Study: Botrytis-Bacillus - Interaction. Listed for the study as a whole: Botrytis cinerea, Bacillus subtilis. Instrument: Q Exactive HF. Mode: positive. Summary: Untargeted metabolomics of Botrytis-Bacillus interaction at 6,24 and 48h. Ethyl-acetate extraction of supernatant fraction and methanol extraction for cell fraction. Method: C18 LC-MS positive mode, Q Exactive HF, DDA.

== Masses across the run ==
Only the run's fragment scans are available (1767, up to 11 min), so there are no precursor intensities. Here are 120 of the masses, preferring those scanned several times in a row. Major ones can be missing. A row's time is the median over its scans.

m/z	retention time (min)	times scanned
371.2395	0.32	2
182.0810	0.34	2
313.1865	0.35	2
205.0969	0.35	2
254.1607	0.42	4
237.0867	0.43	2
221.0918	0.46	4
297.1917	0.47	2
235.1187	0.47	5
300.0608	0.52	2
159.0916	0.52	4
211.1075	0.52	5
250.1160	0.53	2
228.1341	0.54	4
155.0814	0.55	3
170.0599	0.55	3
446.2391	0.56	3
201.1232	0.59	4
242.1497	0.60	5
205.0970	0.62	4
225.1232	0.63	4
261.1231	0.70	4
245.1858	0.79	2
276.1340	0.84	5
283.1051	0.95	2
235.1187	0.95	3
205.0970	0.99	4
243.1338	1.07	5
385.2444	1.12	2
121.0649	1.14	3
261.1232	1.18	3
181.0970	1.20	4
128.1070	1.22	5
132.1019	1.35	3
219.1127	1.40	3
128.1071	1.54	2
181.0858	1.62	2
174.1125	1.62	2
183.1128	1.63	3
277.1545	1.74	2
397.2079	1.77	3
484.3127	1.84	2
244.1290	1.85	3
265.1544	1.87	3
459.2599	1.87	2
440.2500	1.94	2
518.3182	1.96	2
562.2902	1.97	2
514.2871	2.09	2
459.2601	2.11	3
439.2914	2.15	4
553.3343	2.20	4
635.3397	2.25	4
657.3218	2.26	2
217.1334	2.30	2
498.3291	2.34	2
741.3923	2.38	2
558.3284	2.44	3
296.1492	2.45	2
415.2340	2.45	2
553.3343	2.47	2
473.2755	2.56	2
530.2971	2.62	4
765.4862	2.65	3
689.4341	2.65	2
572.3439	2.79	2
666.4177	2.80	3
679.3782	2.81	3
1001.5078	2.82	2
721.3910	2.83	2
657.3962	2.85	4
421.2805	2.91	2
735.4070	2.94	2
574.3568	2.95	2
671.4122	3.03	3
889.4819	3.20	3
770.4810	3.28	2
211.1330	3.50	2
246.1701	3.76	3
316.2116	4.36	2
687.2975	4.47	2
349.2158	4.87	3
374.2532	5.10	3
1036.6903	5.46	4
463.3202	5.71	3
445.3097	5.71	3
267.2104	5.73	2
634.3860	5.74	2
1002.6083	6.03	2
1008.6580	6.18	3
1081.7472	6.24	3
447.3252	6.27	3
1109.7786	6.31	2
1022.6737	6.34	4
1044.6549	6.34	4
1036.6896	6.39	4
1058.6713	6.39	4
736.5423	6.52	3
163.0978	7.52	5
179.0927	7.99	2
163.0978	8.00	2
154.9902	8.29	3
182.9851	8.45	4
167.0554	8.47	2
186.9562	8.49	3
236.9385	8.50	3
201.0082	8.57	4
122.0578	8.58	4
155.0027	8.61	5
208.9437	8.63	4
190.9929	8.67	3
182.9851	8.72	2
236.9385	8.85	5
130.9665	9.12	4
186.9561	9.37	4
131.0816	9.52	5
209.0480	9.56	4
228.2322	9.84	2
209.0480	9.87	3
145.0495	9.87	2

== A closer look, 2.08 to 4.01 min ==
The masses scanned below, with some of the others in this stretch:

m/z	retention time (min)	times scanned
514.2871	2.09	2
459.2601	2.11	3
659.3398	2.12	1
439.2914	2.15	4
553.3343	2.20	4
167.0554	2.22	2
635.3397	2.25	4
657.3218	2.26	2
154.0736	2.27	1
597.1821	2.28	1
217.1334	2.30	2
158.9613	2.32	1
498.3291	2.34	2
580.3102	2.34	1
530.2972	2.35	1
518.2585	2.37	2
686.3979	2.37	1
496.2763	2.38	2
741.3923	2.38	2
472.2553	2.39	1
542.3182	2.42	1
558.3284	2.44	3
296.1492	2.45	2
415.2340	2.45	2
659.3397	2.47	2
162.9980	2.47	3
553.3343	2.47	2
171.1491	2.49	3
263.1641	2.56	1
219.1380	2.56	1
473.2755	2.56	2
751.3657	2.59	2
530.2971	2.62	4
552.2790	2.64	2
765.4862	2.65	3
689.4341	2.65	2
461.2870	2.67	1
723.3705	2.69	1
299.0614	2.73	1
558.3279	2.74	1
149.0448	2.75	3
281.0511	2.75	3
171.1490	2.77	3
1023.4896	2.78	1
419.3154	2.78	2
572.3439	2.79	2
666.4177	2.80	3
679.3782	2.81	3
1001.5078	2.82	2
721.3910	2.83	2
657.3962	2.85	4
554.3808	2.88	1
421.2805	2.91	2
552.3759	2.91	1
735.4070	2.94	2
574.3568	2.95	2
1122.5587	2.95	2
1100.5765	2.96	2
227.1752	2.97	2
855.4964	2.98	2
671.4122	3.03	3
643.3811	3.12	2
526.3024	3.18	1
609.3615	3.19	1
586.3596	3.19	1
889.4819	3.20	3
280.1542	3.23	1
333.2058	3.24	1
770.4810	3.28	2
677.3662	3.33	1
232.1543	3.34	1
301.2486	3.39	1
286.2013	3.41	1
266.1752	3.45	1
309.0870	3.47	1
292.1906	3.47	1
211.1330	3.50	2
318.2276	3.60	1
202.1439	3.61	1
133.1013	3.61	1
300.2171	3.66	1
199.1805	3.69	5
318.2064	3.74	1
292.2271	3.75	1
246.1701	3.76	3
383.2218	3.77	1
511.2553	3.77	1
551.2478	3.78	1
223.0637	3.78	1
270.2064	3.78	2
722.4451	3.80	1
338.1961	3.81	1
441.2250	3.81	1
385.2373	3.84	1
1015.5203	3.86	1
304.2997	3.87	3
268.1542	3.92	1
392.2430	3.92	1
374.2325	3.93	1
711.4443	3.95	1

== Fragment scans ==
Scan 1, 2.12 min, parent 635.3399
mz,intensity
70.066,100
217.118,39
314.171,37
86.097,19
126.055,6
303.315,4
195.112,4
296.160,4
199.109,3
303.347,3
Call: Best ion formula, uncertain: C30H47N6O9+. Confidence 0.89.
Assigned peaks: 314.171 = C14H24N3O5+ | 217.118 = C9H17N2O4+ | 126.055 = C6H8NO2+ | 86.097 = C5H12N+ | 70.066 = C4H8N+

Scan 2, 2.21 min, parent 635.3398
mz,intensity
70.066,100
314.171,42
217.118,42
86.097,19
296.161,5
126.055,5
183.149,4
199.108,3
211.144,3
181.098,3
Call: Best ion formula, uncertain: C30H47N6O9+. Confidence 0.89.
Assigned peaks: 314.171 = C14H24N3O5+ | 296.161 = C14H22N3O4+ | 217.118 = C9H17N2O4+ | 183.149 = C10H19N2O+ | 126.055 = C6H8NO2+ | 86.097 = C5H12N+ | 70.066 = C4H8N+

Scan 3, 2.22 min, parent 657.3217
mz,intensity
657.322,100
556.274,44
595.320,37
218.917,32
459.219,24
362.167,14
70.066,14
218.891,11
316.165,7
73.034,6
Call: C30H46N6NaO9+; most likely C30H46N6O9 as [M+Na]+. No structure assigned. This scan alone may not settle the call. Confidence 0.82.
Assigned peaks: 657.322 = C30H46N6NaO9+ precursor | 595.320 = C29H44N6NaO6+ (CH2O3 lost) | 556.274 = C26H39N5NaO7+ | 362.167 = C13H24N5O7+ | 70.066 = C4H8N+

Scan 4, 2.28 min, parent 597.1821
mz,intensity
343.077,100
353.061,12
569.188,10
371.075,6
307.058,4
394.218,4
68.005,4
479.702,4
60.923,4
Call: Neutral losses: CO to 569.188. Candidate ion formulas, none certain: C28H29N4O11+ 0.10.

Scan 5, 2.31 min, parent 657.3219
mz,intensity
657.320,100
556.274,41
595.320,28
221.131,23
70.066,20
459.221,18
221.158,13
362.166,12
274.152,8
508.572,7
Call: Best ion formula, uncertain: C30H46N6NaO9+. This scan alone may not settle the call. Confidence 0.69.
Assigned peaks: 657.320 = C30H46N6NaO9+ precursor | 556.274 = C26H39N5NaO7+ | 362.166 = C11H25N5NaO7+ | 70.066 = C4H8N+

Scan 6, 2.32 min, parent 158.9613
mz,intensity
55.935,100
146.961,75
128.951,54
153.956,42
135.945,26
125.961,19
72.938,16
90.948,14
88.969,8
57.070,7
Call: Reads as salt cluster ion. Confidence 0.80.

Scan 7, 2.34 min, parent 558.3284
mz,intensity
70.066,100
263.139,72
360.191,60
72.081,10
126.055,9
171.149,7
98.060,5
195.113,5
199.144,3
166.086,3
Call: Likely CC(C)C(N)C(=O)NC(C(=O)N1CCCC1C(=O)N1CCCC1C(=O)NC(Cc1ccccc1)C(=O)O)C(C)C or a close isomer (C29H43N5O6, [M+H]+). Confidence 0.78. Class: Polypeptides.
Assigned peaks: 360.191 = C19H26N3O4+ | 263.139 = C14H19N2O3+ | 195.113 = C10H15N2O2+ | 171.149 = C9H19N2O+ | 126.055 = C6H8NO2+ | 98.060 = C5H8NO+ | 72.081 = C4H10N+ | 70.066 = C4H8N+

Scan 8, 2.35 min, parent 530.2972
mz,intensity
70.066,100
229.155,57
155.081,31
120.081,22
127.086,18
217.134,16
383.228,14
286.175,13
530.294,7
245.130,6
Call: Tentatively CCC(C)C(NC(=O)C1CCCN1C(=O)CNC(=O)C1CCCN1C(=O)C(N)Cc1ccccc1)C(=O)O or a related isomer (C27H39N5O6, [M+H]+). Confidence 0.53.
Assigned peaks: 530.294 = C27H40N5O6+ precursor | 229.155 = C11H21N2O3+ | 217.134 = C13H17N2O+ | 155.081 = C7H11N2O2+ | 127.086 = C6H11N2O+ | 120.081 = C8H10N+ | 70.066 = C4H8N+
Ranked candidates for C27H39N5O6 [M+H]+: CCC(C)C(NC(=O)C1CCCN1C(=O)CNC(=O)C1CCCN1C(=O)C(N)Cc1ccccc1)C(=O)O 0.40 | CC(C)CC(NC(=O)C1CCCN1C(=O)CNC(=O)C1CCCN1C(=O)C(N)Cc1ccccc1)C(=O)O (in silico) 0.04 | other 0.56

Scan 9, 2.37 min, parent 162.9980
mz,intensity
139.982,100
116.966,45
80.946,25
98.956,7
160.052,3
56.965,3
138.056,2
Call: Reads as inorganic or metal-containing ion. Confidence 0.80.

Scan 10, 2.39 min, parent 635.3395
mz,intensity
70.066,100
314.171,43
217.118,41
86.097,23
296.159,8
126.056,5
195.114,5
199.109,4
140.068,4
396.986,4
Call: Elutes with scan 3, and together they fit one molecule, C30H46N6O9, as [M+Na]+ there and [M+H]+ here. That would make the ion C30H47N6O9+.
Assigned peaks: 314.171 = C14H24N3O5+ | 217.118 = C9H17N2O4+ | 199.109 = C9H15N2O3+ | 195.114 = C10H15N2O2+ | 126.056 = C6H8NO2+ | 86.097 = C5H12N+ | 70.066 = C4H8N+
Ranked candidates for C30H46N6O9 [M+H]+: CC(C)CC(NC(=O)C1CCCN1C(=O)C1CCC(=O)N1)C(=O)N1CCCC1C(=O)N1CCCC1C(=O)NC(C(=O)O)C(C)O (in silico) 0.12 | other 0.88

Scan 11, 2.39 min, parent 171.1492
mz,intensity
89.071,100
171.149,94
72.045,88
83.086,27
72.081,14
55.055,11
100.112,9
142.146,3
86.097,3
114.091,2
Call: C9H19N2O+; most likely C9H18N2O as [M+H]+. No structure assigned. Confidence 0.89.
Assigned peaks: 171.149 = C9H19N2O+ precursor | 100.112 = C6H14N+ (C3H5NO lost) | 89.071 = C3H9N2O+ (C6H10 lost) | 83.086 = C6H11+ (C3H8N2O lost) | 72.081 = C4H10N+ (C5H9NO lost) | 72.045 = C3H6NO+ (C6H13N lost) | 55.055 = C4H7+
Ranked candidates for C9H18N2O [M+H]+: 3-Cyclohexyl-1,1-dimethylurea, CN(C)C(=O)NC1CCCCC1 0.28 | other 0.72

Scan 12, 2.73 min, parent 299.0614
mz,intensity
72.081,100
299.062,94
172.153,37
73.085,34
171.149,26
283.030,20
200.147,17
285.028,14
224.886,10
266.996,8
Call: Best ion formula, uncertain: C12H16N2O3PS+. This scan alone may not settle the call.

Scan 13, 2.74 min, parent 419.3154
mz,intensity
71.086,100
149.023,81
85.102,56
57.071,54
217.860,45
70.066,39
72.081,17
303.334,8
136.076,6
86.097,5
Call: Fragments with one fitting formula: 136.076 C8H10NO+, 86.097 C5H12N+, 85.102 C6H13+, 71.086 C5H11+, 70.066 C4H8N+. Commonly read as 70.066 (proline immonium), though other structures fit.

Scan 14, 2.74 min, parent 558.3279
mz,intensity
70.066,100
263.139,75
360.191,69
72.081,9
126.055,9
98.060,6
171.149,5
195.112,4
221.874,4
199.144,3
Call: Likely CC(C)C(N)C(=O)NC(C(=O)N1CCCC1C(=O)N1CCCC1C(=O)NC(Cc1ccccc1)C(=O)O)C(C)C or a close isomer (C29H43N5O6, [M+H]+). Confidence 0.77.
Assigned peaks: 360.191 = C19H26N3O4+ | 263.139 = C14H19N2O3+ | 195.112 = C10H15N2O2+ | 171.149 = C9H19N2O+ | 126.055 = C6H8NO2+ | 98.060 = C5H8NO+ | 72.081 = C4H10N+ | 70.066 = C4H8N+

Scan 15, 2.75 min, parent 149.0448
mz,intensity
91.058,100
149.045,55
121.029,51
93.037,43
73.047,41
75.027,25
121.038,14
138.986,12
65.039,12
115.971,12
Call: No confident match or formula.

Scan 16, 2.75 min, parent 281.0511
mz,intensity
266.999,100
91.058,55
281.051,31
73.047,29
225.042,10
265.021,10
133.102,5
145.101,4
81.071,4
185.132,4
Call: Reads as siloxane background ion. Confidence 0.95.

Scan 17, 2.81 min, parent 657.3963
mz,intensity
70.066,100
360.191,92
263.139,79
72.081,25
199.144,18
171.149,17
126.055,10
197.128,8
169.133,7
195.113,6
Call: Tentatively CC(C)C(N)C(=O)NC(C(=O)NC(C(=O)N1CCCC1C(=O)N1CCCC1C(=O)NC(Cc1ccccc1)C(=O)O)C(C)C)C(C)C or a related isomer (C34H52N6O7, [M+H]+). Confidence 0.68.
Assigned peaks: 360.191 = C19H26N3O4+ | 263.139 = C14H19N2O3+ | 199.144 = C10H19N2O2+ | 197.128 = C10H17N2O2+ | 195.113 = C10H15N2O2+ | 171.149 = C9H19N2O+ | 169.133 = C9H17N2O+ | 126.055 = C6H8NO2+ | 72.081 = C4H10N+ | 70.066 = C4H8N+

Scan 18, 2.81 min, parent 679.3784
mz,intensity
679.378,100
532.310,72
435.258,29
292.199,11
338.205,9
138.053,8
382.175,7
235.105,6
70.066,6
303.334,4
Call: Appears at about the same time as scan 17, and the two masses fit one molecule, C34H52N6O7, as [M+H]+ there and [M+Na]+ here. Likely CC(C)C(N)C(=O)NC(C(=O)NC(C(=O)N1CCCC1C(=O)N1CCCC1C(=O)NC(Cc1ccccc1)C(=O)O)C(C)C)C(C)C or a close isomer (C34H52N6O7, [M+Na]+). Confidence 0.75. Class: Polypeptides.
Assigned peaks: 679.378 = C34H52N6NaO7+ precursor | 532.310 = C25H43N5NaO6+ | 435.258 = C20H36N4NaO5+ | 382.175 = C19H25N3NaO4+ | 292.199 = C11H26N5O4+ | 138.053 = C5H9NNaO2+ | 70.066 = C4H8N+

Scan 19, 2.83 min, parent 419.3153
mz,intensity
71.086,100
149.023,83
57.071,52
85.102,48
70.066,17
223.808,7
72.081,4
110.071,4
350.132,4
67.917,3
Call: Fragments with one fitting formula: 85.102 C6H13+, 71.086 C5H11+, 70.066 C4H8N+. Commonly read as 70.066 (proline immonium), though other structures fit.

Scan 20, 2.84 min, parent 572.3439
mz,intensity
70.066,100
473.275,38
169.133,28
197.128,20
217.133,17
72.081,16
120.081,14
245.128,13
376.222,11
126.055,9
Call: Tentatively CC(C)CC(NC(=O)C(Cc1ccccc1)NC(=O)C1CCCN1C(=O)C1CCCN1C(=O)C(N)C(C)C)C(=O)O or a related isomer (C30H45N5O6, [M+H]+). Confidence 0.61. Class: Polypeptides.
Assigned peaks: 473.275 = C25H37N4O5+ (C5H9NO lost) | 245.128 = C14H17N2O2+ | 217.133 = C13H17N2O+ | 197.128 = C10H17N2O2+ | 169.133 = C9H17N2O+ | 126.055 = C6H8NO2+ | 120.081 = C8H10N+ | 72.081 = C4H10N+ | 70.066 = C4H8N+

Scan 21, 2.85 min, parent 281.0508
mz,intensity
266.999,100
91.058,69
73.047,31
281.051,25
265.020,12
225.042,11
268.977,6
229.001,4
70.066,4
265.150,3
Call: Reads as siloxane background ion. Confidence 0.95.

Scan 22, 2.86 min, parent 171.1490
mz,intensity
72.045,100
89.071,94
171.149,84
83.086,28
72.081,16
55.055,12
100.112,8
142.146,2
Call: C9H19N2O+; most likely C9H18N2O as [M+H]+. No structure assigned. Confidence 0.89.
Assigned peaks: 171.149 = C9H19N2O+ precursor | 100.112 = C6H14N+ (C3H5NO lost) | 89.071 = C3H9N2O+ (C6H10 lost) | 83.086 = C6H11+ (C3H8N2O lost) | 72.081 = C4H10N+ (C5H9NO lost) | 72.045 = C3H6NO+ (C6H13N lost) | 55.055 = C4H7+
Ranked candidates for C9H18N2O [M+H]+: 3-Cyclohexyl-1,1-dimethylurea, CN(C)C(=O)NC1CCCCC1 0.28 | other 0.72

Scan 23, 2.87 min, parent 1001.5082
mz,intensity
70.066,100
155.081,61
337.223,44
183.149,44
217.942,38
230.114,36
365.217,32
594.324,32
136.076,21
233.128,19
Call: Tentatively CCC(C)C(NC(=O)C1CCCN1C(=O)CNC(=O)C1CCCN1C(=O)C(Cc1ccccc1)NC(=O)C1CCCN1C(=O)C(N)Cc1ccc(O)cc1)C(=O)N1CCCC1C(=O)NC(CC(N)=O)C(=O)O or a related isomer (C50H68N10O12, [M+H]+). Confidence 0.51.
Assigned peaks: 337.223 = C16H33O7+ | 233.128 = C13H17N2O2+ | 230.114 = C9H16N3O4+ | 183.149 = C10H19N2O+ | 155.081 = C7H11N2O2+ | 136.076 = C8H10NO+ | 70.066 = C4H8N+
Ranked candidates for C50H68N10O12 [M+H]+: CCC(C)C(NC(=O)C1CCCN1C(=O)CNC(=O)C1CCCN1C(=O)C(Cc1ccccc1)NC(=O)C1CCCN1C(=O)C(N)Cc1ccc(O)cc1)C(=O)N1CCCC1C(=O)NC(CC(N)=O)C(=O)O 0.41 | other 0.59

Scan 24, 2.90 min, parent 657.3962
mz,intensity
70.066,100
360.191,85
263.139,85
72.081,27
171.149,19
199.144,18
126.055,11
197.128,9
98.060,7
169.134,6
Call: Appears at about the same time as scan 18, and the two masses fit one molecule, C34H52N6O7, as [M+Na]+ there and [M+H]+ here. Tentatively CC(C)C(N)C(=O)NC(C(=O)NC(C(=O)N1CCCC1C(=O)N1CCCC1C(=O)NC(Cc1ccccc1)C(=O)O)C(C)C)C(C)C or a related isomer (C34H52N6O7, [M+H]+). Confidence 0.68.
Assigned peaks: 263.139 = C14H19N2O3+ | 199.144 = C10H19N2O2+ | 197.128 = C10H17N2O2+ | 171.149 = C9H19N2O+ | 169.134 = C9H17N2O+ | 126.055 = C6H8NO2+ | 98.060 = C5H8NO+ | 72.081 = C4H10N+ | 70.066 = C4H8N+

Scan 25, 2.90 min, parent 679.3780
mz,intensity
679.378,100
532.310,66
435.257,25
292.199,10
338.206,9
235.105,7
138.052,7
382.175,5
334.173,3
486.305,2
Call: Elutes with scan 17, and together they fit one molecule, C34H52N6O7, as [M+H]+ there and [M+Na]+ here. Likely CC(C)C(N)C(=O)NC(C(=O)NC(C(=O)N1CCCC1C(=O)N1CCCC1C(=O)NC(Cc1ccccc1)C(=O)O)C(C)C)C(C)C or a close isomer (C34H52N6O7, [M+Na]+). Confidence 0.75. Class: Polypeptides.
Assigned peaks: 679.378 = C34H52N6NaO7+ precursor | 532.310 = C25H43N5NaO6+ | 382.175 = C19H25N3NaO4+ | 338.206 = C15H29N3NaO4+ | 334.173 = C12H24N5O6+ | 292.199 = C14H27N3NaO2+ | 235.105 = C10H16N2NaO3+ | 138.052 = C5H9NNaO2+

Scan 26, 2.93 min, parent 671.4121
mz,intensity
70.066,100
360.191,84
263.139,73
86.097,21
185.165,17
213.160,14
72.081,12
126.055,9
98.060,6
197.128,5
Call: C35H55N6O7+; most likely C35H54N6O7 as [M+H]+. No structure assigned. Confidence 0.83. Class: Polypeptides.
Assigned peaks: 263.139 = C14H19N2O3+ | 213.160 = C11H21N2O2+ | 197.128 = C10H17N2O2+ | 185.165 = C10H21N2O+ | 126.055 = C6H8NO2+ | 98.060 = C5H8NO+ | 86.097 = C5H12N+ | 72.081 = C4H10N+ | 70.066 = C4H8N+

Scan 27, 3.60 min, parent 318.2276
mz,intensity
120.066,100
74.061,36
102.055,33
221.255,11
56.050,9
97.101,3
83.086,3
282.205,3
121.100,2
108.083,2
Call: C16H32NO5+; most likely C16H31NO5 as [M+H]+. No structure assigned. Confidence 0.98.
Assigned peaks: 120.066 = C4H10NO3+ | 102.055 = C4H8NO2+ | 74.061 = C3H8NO+ | 56.050 = C3H6N+

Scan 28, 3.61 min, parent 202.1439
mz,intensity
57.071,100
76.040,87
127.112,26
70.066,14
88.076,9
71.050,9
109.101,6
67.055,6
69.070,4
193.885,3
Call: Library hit: Capryloylglycine; C10H19NO3; [M+H]+; CCCCCCCC(O)=NCC(=O)O.
Assigned peaks: 127.112 = C8H15O+ (C2H5NO2 lost) | 109.101 = C8H13+ (C2H7NO3 lost) | 76.040 = C2H6NO2+ | 67.055 = C5H7+ | 57.071 = C4H9+

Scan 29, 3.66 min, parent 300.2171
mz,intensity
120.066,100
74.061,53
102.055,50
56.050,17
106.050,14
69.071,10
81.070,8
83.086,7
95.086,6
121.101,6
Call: Elutes with scan 27, and together they fit one molecule, C16H31NO5, as [M+H]+ there and [M+H-H2O]+ here. So this ion is probably C16H30NO4+.
Assigned peaks: 121.101 = C9H13+ | 120.066 = C4H10NO3+ | 106.050 = C3H8NO3+ | 102.055 = C4H8NO2+ | 95.086 = C7H11+ | 83.086 = C6H11+ | 81.070 = C6H9+ | 74.061 = C3H8NO+ | 69.071 = C5H9+ | 56.050 = C3H6N+

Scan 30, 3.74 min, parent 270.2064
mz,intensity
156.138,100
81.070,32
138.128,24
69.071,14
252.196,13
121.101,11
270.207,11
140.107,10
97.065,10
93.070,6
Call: Ion formula C15H28NO3+; adduct and structure open. Confidence 1.00.
Assigned peaks: 270.207 = C15H28NO3+ precursor | 252.196 = C15H26NO2+ (H2O lost) | 156.138 = C9H18NO+ | 140.107 = C8H14NO+ | 138.128 = C9H16N+ | 121.101 = C9H13+ | 97.065 = C6H9O+ | 93.070 = C7H9+ | 81.070 = C6H9+ | 69.071 = C5H9+

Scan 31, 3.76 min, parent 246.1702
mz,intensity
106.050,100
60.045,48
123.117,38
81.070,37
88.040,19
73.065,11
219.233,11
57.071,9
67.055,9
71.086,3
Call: Ion formula C12H24NO4+; adduct and structure open. Confidence 1.00. Class: Carboxylic acids and derivatives.
Assigned peaks: 123.117 = C9H15+ | 106.050 = C3H8NO3+ | 88.040 = C3H6NO2+ | 81.070 = C6H9+ | 73.065 = C4H9O+ | 67.055 = C5H7+ | 60.045 = C2H6NO+ | 57.071 = C4H9+

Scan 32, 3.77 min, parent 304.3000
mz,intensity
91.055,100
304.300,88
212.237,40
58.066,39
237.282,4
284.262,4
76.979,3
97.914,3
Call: [M]+ of C21H38N: Benzododecinium, CCCCCCCCCCCC[N+](C)(C)Cc1ccccc1, or an isomer much like it. Confidence 0.97.
Assigned peaks: 304.300 = C21H38N+ precursor | 212.237 = C14H30N+ (C7H8 lost) | 91.055 = C7H7+ | 58.066 = C3H8N+

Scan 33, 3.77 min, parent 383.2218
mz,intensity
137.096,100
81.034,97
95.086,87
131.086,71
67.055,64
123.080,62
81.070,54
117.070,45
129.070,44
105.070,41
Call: Ion formula C24H31O4+; adduct and structure open. Confidence 0.99.
Assigned peaks: 137.096 = C9H13O+ | 131.086 = C10H11+ | 129.070 = C10H9+ | 123.080 = C8H11O+ | 117.070 = C9H9+ | 105.070 = C8H9+ | 95.086 = C7H11+ | 81.070 = C6H9+ | 81.034 = C5H5O+ | 67.055 = C5H7+

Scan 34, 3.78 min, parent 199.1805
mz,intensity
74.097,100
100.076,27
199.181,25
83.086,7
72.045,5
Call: C11H23N2O+; most likely C11H22N2O as [M+H]+. No structure assigned. Confidence 0.96.
Assigned peaks: 199.181 = C11H23N2O+ precursor | 100.076 = C5H10NO+ (C6H13N lost) | 83.086 = C6H11+ | 74.097 = C4H12N+ | 72.045 = C3H6NO+
Ranked candidates for C11H22N2O [M+H]+: 3-cyclohexyl-1,1-diethylurea, CCN(CC)C(=O)NC1CCCCC1 0.20 | other 0.80

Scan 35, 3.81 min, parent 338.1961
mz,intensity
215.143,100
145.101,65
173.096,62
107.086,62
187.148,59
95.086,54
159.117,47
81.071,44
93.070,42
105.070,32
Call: Ion formula C18H28NO5+; adduct and structure open. Confidence 0.97.
Assigned peaks: 215.143 = C15H19O+ | 187.148 = C14H19+ | 173.096 = C12H13O+ | 159.117 = C12H15+ | 145.101 = C11H13+ | 107.086 = C8H11+ | 105.070 = C8H9+ | 95.086 = C7H11+ | 93.070 = C7H9+ | 81.071 = C6H9+

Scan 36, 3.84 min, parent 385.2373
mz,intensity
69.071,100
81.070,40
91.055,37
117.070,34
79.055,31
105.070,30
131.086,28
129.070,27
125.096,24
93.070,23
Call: Ion formula C24H33O4+; adduct and structure open. Confidence 1.00.
Assigned peaks: 131.086 = C10H11+ | 129.070 = C10H9+ | 125.096 = C8H13O+ | 117.070 = C9H9+ | 105.070 = C8H9+ | 93.070 = C7H9+ | 91.055 = C7H7+ | 81.070 = C6H9+ | 79.055 = C6H7+ | 69.071 = C5H9+

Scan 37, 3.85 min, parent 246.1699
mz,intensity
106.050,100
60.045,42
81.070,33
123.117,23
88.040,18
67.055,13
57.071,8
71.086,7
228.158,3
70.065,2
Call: Ion formula C12H24NO4+; adduct and structure open. Confidence 1.00.
Assigned peaks: 123.117 = C9H15+ | 106.050 = C3H8NO3+ | 88.040 = C3H6NO2+ | 81.070 = C6H9+ | 71.086 = C5H11+ | 67.055 = C5H7+ | 60.045 = C2H6NO+ | 57.071 = C4H9+

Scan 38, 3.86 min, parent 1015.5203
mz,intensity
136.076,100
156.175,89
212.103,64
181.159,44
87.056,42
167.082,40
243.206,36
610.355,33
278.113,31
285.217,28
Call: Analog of Iturin A6 (CC(C)CCCCCCCCCCC1CC(=O)NC(CC(=N)O)C(=O)NC(Cc2ccc(O)cc2)C(=O)NC(CC(=N)O)C(=O)NC(CCC(=N)O)C(=O)N2CCCC2C(=O)NC(CC(=N)O)C(=O)NC(CO)C(=O)N1); mass difference -56.0626, -C4H8. Formula C46H70N12O14, [M+H]+. Probably C4H8 fewer (shorter chain); the site is not known. The scaffold is a hypothesis.
Assigned peaks: 285.217 = C15H29N2O3+ | 278.113 = C13H16N3O4+ | 243.206 = C13H27N2O2+ | 212.103 = C9H14N3O3+ | 167.082 = C8H11N2O2+ | 156.175 = C10H22N+ | 136.076 = C8H10NO+ | 87.056 = C3H7N2O+

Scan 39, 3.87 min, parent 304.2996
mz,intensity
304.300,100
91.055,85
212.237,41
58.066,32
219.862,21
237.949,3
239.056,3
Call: [M]+ of C21H38N: Benzododecinium, CCCCCCCCCCCC[N+](C)(C)Cc1ccccc1, or an isomer much like it. Confidence 0.96.
Assigned peaks: 304.300 = C21H38N+ precursor | 212.237 = C14H30N+ (C7H8 lost) | 91.055 = C7H7+ | 58.066 = C3H8N+

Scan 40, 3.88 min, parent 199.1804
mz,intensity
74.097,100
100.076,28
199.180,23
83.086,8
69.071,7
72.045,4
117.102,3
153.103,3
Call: C11H23N2O+; most likely C11H22N2O as [M+H]+. No structure assigned. Confidence 0.96. Class: Organic carbonic acids and derivatives.
Assigned peaks: 199.180 = C11H23N2O+ precursor | 100.076 = C5H10NO+ (C6H13N lost) | 83.086 = C6H11+ | 74.097 = C4H12N+ | 72.045 = C3H6NO+ | 69.071 = C5H9+
Ranked candidates for C11H22N2O [M+H]+: 3-cyclohexyl-1,1-diethylurea, CCN(CC)C(=O)NC1CCCCC1 0.20 | other 0.80

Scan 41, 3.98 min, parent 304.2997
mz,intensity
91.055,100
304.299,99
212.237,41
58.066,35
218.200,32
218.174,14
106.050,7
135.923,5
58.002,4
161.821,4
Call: Ion formula C21H38N+; adduct and structure open. This scan alone may not settle the call. Confidence 0.98.
Assigned peaks: 304.299 = C21H38N+ precursor | 212.237 = C14H30N+ (C7H8 lost) | 91.055 = C7H7+ | 58.066 = C3H8N+

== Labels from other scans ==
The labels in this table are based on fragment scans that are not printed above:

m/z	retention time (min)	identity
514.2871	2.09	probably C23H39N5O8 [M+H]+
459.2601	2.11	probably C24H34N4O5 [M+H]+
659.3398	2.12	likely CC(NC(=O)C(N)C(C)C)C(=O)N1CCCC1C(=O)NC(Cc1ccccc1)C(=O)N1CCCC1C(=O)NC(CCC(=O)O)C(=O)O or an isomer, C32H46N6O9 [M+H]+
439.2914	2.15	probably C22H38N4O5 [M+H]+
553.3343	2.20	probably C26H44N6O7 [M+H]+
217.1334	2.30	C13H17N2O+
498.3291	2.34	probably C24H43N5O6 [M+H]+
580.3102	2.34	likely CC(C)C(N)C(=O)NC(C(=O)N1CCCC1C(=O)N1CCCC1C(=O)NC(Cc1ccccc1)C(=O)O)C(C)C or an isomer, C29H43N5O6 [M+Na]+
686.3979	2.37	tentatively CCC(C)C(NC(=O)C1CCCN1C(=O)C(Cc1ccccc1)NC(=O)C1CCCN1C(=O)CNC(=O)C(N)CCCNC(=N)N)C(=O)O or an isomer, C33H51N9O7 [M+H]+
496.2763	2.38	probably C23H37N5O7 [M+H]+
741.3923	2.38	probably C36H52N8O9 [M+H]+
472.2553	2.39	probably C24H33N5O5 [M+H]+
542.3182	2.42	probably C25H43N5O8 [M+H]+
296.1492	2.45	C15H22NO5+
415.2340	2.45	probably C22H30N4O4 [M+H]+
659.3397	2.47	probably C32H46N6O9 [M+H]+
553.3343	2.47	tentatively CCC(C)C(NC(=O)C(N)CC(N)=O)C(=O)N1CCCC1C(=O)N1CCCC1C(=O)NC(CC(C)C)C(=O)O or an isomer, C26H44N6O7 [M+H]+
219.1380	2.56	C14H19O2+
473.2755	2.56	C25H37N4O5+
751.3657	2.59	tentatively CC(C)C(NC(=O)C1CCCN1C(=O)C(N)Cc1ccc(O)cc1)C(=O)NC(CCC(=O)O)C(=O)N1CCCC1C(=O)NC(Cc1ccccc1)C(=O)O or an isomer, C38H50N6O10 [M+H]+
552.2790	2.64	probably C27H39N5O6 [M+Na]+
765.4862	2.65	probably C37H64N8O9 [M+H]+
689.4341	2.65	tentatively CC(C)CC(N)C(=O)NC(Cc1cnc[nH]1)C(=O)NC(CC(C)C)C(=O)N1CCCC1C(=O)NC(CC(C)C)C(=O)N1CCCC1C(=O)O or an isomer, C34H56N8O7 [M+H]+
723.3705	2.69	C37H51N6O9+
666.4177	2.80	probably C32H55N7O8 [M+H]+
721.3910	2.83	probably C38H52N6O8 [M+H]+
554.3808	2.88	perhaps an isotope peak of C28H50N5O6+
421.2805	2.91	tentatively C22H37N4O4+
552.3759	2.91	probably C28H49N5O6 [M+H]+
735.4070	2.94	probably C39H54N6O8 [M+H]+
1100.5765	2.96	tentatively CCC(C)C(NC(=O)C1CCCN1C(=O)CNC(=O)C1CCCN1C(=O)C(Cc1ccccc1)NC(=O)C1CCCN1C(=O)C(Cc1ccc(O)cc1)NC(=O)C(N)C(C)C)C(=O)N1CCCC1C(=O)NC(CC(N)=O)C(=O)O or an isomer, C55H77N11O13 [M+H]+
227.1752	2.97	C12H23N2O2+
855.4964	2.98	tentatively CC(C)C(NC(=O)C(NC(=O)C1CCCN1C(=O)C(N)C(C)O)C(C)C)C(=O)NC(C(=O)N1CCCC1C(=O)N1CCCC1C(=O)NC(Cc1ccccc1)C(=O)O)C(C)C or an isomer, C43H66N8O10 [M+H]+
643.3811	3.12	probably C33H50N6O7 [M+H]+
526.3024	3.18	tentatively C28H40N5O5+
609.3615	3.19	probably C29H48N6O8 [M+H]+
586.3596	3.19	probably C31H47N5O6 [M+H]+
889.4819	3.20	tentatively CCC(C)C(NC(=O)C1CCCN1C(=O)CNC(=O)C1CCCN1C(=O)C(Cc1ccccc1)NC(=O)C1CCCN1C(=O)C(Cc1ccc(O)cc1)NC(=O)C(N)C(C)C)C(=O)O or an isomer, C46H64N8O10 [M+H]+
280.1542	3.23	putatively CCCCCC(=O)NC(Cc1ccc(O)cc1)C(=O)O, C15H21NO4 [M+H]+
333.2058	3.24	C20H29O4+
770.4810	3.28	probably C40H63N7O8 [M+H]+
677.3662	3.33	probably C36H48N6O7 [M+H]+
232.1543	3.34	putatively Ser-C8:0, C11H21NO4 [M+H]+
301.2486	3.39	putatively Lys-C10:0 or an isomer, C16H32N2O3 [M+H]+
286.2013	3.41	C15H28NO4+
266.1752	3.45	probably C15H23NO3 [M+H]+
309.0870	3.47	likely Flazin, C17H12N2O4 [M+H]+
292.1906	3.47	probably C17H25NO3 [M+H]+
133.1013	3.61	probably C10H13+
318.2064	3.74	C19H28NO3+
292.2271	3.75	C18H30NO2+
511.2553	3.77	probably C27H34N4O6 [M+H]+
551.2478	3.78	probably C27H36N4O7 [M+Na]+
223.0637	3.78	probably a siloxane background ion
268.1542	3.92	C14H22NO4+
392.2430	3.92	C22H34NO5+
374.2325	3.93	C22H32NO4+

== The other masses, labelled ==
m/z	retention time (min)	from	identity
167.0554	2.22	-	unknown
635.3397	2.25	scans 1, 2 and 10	probably C30H46N6O9 [M+H]+
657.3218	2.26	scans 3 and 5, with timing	probably [M+Na]+ of the molecule that gives 635.3397 (C30H46N6O9)
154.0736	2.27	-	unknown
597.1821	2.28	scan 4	unknown
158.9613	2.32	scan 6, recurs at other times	probably a salt cluster ion (perhaps background, or a peak's tail)
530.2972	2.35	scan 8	tentatively CCC(C)C(NC(=O)C1CCCN1C(=O)CNC(=O)C1CCCN1C(=O)C(N)Cc1ccccc1)C(=O)O or an isomer, C27H39N5O6 [M+H]+
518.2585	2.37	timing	probably [M+Na]+ of the molecule that gives 496.2763 (C23H37N5O7)
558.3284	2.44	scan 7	likely CC(C)C(N)C(=O)NC(C(=O)N1CCCC1C(=O)N1CCCC1C(=O)NC(Cc1ccccc1)C(=O)O)C(C)C or an isomer, C29H43N5O6 [M+H]+
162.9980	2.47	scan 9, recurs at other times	probably an inorganic or metal-containing ion (perhaps background, or a peak's tail)
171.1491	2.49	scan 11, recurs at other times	probably C9H18N2O [M+H]+ (perhaps background, or a peak's tail)
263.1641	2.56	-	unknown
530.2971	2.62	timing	probably [M+H]+ of the molecule that gives 552.2790 (C27H39N5O6)
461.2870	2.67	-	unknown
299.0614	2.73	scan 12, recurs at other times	tentatively C12H16N2O3PS+ (perhaps background, or a peak's tail)
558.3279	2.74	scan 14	likely CC(C)C(N)C(=O)NC(C(=O)N1CCCC1C(=O)N1CCCC1C(=O)NC(Cc1ccccc1)C(=O)O)C(C)C or an isomer, C29H43N5O6 [M+H]+
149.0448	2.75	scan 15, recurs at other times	unknown (perhaps background, or a peak's tail)
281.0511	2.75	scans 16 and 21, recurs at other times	probably a siloxane background ion (perhaps background, or a peak's tail)
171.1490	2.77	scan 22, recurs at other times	probably C9H18N2O [M+H]+ (perhaps background, or a peak's tail)
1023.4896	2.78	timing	probably [M+Na]+ of the molecule that gives 1001.5078 (C50H68N10O12)
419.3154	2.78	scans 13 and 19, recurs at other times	unknown (perhaps background, or a peak's tail)
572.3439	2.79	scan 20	tentatively CC(C)CC(NC(=O)C(Cc1ccccc1)NC(=O)C1CCCN1C(=O)C1CCCN1C(=O)C(N)C(C)C)C(=O)O or an isomer, C30H45N5O6 [M+H]+
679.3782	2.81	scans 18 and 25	likely CC(C)C(N)C(=O)NC(C(=O)NC(C(=O)N1CCCC1C(=O)N1CCCC1C(=O)NC(Cc1ccccc1)C(=O)O)C(C)C)C(C)C or an isomer, C34H52N6O7 [M+Na]+
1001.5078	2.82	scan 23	tentatively CCC(C)C(NC(=O)C1CCCN1C(=O)CNC(=O)C1CCCN1C(=O)C(Cc1ccccc1)NC(=O)C1CCCN1C(=O)C(N)Cc1ccc(O)cc1)C(=O)N1CCCC1C(=O)NC(CC(N)=O)C(=O)O or an isomer, C50H68N10O12 [M+H]+
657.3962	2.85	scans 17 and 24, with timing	probably [M+H]+ of the molecule that gives 679.3782 (C34H52N6O7)
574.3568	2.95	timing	probably [M+Na]+ of the molecule that gives 552.3759 (C28H49N5O6)
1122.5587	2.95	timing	probably [M+Na]+ of the molecule that gives 1100.5765 (C55H77N11O13)
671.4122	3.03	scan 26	probably C35H54N6O7 [M+H]+
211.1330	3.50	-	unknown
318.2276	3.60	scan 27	probably C16H31NO5 [M+H]+
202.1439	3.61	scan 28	putatively Capryloylglycine, C10H19NO3 [M+H]+
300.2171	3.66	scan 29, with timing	probably [M+H-H2O]+ of the molecule that gives 318.2276 (C16H31NO5)
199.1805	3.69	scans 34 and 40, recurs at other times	probably C11H22N2O [M+H]+ (perhaps background, or a peak's tail)
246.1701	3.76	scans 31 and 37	C12H24NO4+
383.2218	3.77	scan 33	C24H31O4+
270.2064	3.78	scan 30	C15H28NO3+
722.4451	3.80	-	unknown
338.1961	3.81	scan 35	C18H28NO5+
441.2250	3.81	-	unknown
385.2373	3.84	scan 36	C24H33O4+
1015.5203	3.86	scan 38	probably C46H70N12O14 [M+H]+
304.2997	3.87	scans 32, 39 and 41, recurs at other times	Benzododecinium or an isomer, C21H38N [M]+, usually a lab contaminant (perhaps background, or a peak's tail)
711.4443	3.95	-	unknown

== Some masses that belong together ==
- At 2.25 min, 2 masses probably come from one molecule, C30H46N6O9: 635.3397 [M+H]+ and 657.3218 [M+Na]+.
- At 2.38 min, 2 masses probably come from one molecule, C23H37N5O7: 496.2763 [M+H]+ and 518.2585 [M+Na]+.
- At 2.64 min, 2 masses probably come from one molecule, C27H39N5O6: 552.2790 [M+Na]+ and 530.2971 [M+H]+.
- At 2.81 min, 2 masses probably come from one molecule, likely CC(C)C(N)C(=O)NC(C(=O)NC(C(=O)N1CCCC1C(=O)N1CCCC1C(=O)NC(Cc1ccccc1)C(=O)O)C(C)C)C(C)C or an isomer (C34H52N6O7): 679.3782 [M+Na]+ and 657.3962 [M+H]+.
- At 2.82 min, 2 masses probably come from one molecule, tentatively CCC(C)C(NC(=O)C1CCCN1C(=O)CNC(=O)C1CCCN1C(=O)C(Cc1ccccc1)NC(=O)C1CCCN1C(=O)C(N)Cc1ccc(O)cc1)C(=O)N1CCCC1C(=O)NC(CC(N)=O)C(=O)O or an isomer (C50H68N10O12): 1001.5078 [M+H]+ and 1023.4896 [M+Na]+.
- At 2.91 min, 2 masses probably come from one molecule, C28H49N5O6: 552.3759 [M+H]+ and 574.3568 [M+Na]+.
- At 2.96 min, 2 masses probably come from one molecule, tentatively CCC(C)C(NC(=O)C1CCCN1C(=O)CNC(=O)C1CCCN1C(=O)C(Cc1ccccc1)NC(=O)C1CCCN1C(=O)C(Cc1ccc(O)cc1)NC(=O)C(N)C(C)C)C(=O)N1CCCC1C(=O)NC(CC(N)=O)C(=O)O or an isomer (C55H77N11O13): 1100.5765 [M+H]+ and 1122.5587 [M+Na]+.
- At 3.60 min, 2 masses probably come from one molecule, C16H31NO5: 318.2276 [M+H]+ and 300.2171 [M+H-H2O]+.